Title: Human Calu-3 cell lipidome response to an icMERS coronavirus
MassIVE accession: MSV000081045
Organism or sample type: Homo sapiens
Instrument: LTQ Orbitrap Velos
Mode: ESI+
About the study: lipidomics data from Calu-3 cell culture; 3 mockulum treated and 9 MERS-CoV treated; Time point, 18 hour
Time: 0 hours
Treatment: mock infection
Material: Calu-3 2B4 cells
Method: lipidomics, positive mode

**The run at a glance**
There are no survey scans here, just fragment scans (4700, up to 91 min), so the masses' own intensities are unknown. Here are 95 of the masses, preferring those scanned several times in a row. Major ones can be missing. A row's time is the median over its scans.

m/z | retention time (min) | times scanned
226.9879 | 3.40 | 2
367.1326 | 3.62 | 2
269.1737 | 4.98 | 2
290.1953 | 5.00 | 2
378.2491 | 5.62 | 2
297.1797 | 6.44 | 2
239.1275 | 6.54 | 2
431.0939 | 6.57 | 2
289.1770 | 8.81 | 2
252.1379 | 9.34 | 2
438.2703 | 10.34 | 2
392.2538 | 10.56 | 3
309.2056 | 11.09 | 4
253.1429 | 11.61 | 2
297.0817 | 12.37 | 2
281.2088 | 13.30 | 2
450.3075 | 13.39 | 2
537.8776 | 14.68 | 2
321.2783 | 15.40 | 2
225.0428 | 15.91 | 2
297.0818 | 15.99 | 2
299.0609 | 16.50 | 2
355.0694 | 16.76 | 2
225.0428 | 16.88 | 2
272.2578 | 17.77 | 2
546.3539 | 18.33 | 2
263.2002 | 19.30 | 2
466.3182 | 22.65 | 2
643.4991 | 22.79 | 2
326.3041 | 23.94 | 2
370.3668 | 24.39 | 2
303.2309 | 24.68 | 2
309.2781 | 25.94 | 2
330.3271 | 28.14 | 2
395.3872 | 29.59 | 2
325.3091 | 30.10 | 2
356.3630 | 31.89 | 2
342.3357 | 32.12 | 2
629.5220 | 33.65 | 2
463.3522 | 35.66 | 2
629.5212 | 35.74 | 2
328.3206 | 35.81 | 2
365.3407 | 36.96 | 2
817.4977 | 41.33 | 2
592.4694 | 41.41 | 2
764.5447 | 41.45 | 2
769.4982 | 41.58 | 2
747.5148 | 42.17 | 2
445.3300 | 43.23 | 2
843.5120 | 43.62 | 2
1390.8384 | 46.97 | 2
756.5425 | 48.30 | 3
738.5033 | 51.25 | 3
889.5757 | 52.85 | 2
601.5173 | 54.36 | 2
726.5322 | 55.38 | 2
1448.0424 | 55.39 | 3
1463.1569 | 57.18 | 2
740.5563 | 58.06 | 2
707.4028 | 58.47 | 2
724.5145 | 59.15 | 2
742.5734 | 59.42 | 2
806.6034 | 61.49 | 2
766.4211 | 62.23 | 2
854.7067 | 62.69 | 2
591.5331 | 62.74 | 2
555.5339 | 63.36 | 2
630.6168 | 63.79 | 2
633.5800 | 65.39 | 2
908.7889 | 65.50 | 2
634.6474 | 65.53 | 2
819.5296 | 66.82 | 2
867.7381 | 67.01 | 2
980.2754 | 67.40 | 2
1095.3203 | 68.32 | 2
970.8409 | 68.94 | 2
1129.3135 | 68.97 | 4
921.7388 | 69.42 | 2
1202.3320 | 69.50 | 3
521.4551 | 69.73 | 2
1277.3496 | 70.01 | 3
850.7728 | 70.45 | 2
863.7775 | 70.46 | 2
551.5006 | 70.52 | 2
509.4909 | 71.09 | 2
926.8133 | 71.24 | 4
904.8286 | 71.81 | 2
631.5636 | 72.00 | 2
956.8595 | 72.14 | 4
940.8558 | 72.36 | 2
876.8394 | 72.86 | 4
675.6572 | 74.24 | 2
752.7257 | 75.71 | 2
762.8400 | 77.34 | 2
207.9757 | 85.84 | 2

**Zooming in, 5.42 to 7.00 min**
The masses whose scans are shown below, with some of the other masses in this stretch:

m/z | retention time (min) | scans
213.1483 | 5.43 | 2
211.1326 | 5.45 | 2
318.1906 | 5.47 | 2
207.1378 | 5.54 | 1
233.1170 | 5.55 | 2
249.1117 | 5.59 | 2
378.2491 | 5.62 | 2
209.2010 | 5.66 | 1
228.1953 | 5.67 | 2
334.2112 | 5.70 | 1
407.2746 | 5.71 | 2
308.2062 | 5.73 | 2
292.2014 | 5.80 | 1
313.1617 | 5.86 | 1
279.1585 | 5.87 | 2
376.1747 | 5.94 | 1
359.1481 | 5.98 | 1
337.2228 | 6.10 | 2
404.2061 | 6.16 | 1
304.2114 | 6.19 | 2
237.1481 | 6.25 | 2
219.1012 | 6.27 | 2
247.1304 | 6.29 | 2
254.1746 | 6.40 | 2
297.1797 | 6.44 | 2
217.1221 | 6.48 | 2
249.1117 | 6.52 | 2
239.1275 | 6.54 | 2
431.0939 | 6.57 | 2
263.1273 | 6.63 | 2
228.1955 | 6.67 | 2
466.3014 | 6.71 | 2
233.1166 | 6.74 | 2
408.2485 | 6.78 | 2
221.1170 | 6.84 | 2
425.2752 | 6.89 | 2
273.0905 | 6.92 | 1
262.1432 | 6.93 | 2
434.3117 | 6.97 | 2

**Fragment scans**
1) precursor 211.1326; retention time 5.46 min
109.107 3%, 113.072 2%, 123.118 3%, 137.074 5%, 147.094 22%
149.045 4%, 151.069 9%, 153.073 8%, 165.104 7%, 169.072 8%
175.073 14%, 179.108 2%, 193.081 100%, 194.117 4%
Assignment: Ion formula C12H19O3+; adduct and structure open. A better scan would help confirm this. Some main peaks are unassigned, so the spectrum may be mixed.

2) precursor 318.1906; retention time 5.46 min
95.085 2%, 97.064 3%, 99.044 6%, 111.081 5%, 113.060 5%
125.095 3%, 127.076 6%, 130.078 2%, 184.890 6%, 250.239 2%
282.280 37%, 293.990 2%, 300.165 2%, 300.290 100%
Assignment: Tentative composition C15H28NO6+. A better scan would help confirm this.

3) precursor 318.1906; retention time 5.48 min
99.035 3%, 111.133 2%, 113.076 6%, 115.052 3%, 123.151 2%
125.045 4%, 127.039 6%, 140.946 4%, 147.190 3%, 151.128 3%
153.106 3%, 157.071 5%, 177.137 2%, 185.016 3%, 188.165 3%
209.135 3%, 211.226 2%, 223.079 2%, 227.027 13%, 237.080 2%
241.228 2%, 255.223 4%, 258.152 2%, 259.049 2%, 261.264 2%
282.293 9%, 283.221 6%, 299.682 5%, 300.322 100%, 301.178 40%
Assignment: Tentative composition C15H28NO6+. A better scan would help confirm this. Some main peaks are unassigned, so the spectrum may be mixed.

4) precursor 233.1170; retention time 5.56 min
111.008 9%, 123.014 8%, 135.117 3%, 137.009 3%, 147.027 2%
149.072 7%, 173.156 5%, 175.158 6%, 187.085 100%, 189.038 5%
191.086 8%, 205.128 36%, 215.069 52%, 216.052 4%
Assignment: Ion formula C14H17O3+; adduct and structure open. A better scan would help confirm this. Some main peaks are unassigned, so the spectrum may be mixed.

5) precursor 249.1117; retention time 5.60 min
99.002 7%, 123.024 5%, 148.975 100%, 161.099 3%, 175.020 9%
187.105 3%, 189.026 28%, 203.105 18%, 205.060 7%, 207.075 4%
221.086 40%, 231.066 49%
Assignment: Ion formula C14H17O4+; adduct and structure open. A better scan would help confirm this. Some main peaks are unassigned, so the spectrum may be mixed.

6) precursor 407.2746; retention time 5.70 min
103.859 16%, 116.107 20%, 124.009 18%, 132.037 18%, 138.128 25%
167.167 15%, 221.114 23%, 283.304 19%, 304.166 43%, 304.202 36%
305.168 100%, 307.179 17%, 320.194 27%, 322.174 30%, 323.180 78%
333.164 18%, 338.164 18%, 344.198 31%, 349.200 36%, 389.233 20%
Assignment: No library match. No confident formula. Low-mass fragments fit 138.128 C9H16N+, 116.107 C6H14NO+.

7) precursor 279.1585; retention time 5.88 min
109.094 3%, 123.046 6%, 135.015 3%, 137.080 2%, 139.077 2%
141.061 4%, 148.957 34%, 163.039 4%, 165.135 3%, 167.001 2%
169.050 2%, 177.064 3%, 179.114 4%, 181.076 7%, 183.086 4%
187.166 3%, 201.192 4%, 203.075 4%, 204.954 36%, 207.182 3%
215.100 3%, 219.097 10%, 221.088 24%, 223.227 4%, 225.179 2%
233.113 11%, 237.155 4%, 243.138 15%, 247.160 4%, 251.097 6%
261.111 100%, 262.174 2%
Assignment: Ion formula C16H23O4+; adduct and structure open. A better scan would help confirm this. Some main peaks are unassigned, so the spectrum may be mixed.

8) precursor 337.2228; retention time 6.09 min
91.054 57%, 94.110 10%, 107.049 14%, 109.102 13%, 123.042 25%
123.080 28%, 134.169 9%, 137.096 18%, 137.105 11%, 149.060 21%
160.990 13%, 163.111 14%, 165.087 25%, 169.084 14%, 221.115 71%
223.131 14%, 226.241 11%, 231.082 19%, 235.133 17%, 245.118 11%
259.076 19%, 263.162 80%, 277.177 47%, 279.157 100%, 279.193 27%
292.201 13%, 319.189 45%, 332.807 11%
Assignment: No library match. No confident formula. Low-mass fragments fit 137.096 C9H13O+, 107.049 C7H7O+, 91.054 C7H7+. Often a marker: 91.054 (benzyl or tropylium); isomers are possible.

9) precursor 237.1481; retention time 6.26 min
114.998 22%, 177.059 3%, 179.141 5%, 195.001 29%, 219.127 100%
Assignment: Ion formula C14H21O3+; adduct and structure open. A better scan would help confirm this. Some main peaks are unassigned, so the spectrum may be mixed.

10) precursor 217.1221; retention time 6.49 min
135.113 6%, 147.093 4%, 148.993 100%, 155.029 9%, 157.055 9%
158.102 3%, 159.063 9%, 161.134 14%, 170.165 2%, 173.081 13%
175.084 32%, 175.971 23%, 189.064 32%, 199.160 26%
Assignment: Ion formula C14H17O2+; adduct and structure open. A better scan would help confirm this. Some main peaks are unassigned, so the spectrum may be mixed.

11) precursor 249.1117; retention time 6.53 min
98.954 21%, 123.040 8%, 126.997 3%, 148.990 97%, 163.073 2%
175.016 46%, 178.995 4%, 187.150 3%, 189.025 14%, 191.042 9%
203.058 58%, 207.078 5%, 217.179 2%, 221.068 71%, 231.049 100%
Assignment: Ion formula C14H17O4+; adduct and structure open. A better scan would help confirm this. Some main peaks are unassigned, so the spectrum may be mixed.

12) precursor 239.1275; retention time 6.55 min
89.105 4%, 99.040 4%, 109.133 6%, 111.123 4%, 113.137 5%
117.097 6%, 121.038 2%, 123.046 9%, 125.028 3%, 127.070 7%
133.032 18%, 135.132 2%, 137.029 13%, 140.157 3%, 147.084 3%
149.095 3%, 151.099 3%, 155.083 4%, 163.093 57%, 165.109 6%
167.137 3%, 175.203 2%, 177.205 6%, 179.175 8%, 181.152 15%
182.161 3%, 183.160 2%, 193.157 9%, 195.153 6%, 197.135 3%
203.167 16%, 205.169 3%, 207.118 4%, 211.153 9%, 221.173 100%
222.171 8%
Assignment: Tentative composition C13H19O4+. A better scan would help confirm this. Some main peaks are unassigned, so the spectrum may be mixed.

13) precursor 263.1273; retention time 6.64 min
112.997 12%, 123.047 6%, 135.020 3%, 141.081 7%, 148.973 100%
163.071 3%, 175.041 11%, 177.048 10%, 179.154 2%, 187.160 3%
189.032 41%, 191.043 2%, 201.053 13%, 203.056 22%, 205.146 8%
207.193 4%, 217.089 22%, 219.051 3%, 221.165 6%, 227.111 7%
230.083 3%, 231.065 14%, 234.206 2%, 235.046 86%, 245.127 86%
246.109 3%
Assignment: Ion formula C15H19O4+; adduct and structure open. A better scan would help confirm this. Some main peaks are unassigned, so the spectrum may be mixed.

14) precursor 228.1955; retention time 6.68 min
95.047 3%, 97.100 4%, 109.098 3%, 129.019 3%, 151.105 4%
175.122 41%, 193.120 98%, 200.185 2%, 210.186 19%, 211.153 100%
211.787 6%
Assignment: Tentative composition C13H26NO2+. A better scan would help confirm this. Some main peaks are unassigned, so the spectrum may be mixed.

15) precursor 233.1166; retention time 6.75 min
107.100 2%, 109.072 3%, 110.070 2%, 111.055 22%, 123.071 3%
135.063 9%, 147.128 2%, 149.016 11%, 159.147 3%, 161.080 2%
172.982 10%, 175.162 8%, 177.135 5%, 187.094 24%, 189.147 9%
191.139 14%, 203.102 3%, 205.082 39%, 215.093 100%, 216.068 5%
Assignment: Ion formula C14H17O3+; adduct and structure open. A better scan would help confirm this. Some main peaks are unassigned, so the spectrum may be mixed.

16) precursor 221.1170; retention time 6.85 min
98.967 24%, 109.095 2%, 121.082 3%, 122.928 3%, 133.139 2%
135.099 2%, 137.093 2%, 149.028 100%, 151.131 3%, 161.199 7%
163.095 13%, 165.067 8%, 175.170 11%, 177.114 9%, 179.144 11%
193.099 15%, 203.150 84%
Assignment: Tentative composition C13H17O3+. Possibly formed in the source. Some main peaks are unassigned, so the spectrum may be mixed.

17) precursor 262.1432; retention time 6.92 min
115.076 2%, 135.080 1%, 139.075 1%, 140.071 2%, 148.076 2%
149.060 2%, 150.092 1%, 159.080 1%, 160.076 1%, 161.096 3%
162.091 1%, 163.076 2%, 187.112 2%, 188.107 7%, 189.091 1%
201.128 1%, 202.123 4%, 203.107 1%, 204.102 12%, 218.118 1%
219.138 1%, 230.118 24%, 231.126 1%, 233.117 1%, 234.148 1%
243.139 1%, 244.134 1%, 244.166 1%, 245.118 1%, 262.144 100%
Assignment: Ion formula C15H20NO3+; adduct and structure open.
Peak formulas, by exact mass: 115.076 C6H11O2+; 135.080 C9H11O+; 140.071 C7H10NO2+; 148.076 C9H10NO+; 149.060 C9H9O2+; 150.092 C9H12NO+; 160.076 C10H10NO+; 161.096 C11H13O+; 163.076 C10H11O2+; 187.112 C13H15O+; 188.107 C12H14NO+; 202.123 C13H16NO+; 204.102 C12H14NO2+; 218.118 C13H16NO2+; 219.138 C14H19O2+; 230.118 C14H16NO2+; 262.144 C15H20NO3+ precursor

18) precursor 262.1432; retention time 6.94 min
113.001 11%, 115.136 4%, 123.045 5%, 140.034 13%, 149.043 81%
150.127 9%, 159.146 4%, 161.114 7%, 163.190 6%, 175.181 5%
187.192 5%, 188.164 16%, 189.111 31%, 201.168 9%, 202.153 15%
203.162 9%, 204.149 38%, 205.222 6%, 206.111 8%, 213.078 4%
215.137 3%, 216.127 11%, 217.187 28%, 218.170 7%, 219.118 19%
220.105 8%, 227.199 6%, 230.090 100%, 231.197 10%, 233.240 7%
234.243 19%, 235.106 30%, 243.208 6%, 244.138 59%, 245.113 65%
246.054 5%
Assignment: Tentative composition C15H20NO3+. Some main peaks are unassigned, so the spectrum may be mixed.

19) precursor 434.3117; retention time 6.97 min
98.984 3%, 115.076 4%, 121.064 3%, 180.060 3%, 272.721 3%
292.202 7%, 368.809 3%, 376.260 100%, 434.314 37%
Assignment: C23H40N5O3+; most likely C23H39N5O3 as [M+H]+. No structure assigned. A better scan would help confirm this.
Peak formulas, by exact mass: 292.202 C16H26N3O2+; 376.260 C21H34N3O3+; 434.314 C23H40N5O3+ precursor

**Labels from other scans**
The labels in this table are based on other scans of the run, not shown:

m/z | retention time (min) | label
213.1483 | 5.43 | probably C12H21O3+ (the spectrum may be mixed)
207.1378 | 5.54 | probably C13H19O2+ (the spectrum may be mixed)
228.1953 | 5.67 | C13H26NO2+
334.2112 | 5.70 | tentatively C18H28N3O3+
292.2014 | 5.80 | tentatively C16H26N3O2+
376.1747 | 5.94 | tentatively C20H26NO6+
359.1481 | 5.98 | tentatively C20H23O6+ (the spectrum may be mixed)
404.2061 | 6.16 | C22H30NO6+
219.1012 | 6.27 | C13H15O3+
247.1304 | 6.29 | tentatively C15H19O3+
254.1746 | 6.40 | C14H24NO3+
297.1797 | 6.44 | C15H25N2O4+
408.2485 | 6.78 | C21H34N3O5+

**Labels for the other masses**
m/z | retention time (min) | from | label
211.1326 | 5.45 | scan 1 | probably C12H19O3+ (the spectrum may be mixed)
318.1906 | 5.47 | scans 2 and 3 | tentatively C15H28NO6+
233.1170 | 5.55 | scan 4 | probably C14H17O3+ (the spectrum may be mixed)
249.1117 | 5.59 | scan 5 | probably C14H17O4+ (the spectrum may be mixed)
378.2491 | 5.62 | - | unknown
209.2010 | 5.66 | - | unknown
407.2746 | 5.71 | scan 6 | unknown
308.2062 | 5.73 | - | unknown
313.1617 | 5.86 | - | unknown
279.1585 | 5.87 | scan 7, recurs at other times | probably C16H23O4+ (the spectrum may be mixed) (perhaps background, or a peak's tail)
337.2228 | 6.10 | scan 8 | unknown
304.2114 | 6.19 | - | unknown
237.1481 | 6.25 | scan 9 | probably C14H21O3+ (the spectrum may be mixed)
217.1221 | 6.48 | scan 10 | probably C14H17O2+ (the spectrum may be mixed)
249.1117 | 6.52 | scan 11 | probably C14H17O4+ (the spectrum may be mixed)
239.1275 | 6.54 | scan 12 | tentatively C13H19O4+ (the spectrum may be mixed)
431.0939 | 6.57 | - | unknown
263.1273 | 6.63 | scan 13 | probably C15H19O4+ (the spectrum may be mixed)
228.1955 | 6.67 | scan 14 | tentatively C13H26NO2+ (the spectrum may be mixed)
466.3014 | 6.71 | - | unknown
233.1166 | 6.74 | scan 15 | probably C14H17O3+ (the spectrum may be mixed)
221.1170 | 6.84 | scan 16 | tentatively C13H17O3+ (the spectrum may be mixed)
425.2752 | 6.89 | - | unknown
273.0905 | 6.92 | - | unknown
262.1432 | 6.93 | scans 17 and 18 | C15H20NO3+
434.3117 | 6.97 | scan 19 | probably C23H39N5O3 [M+H]+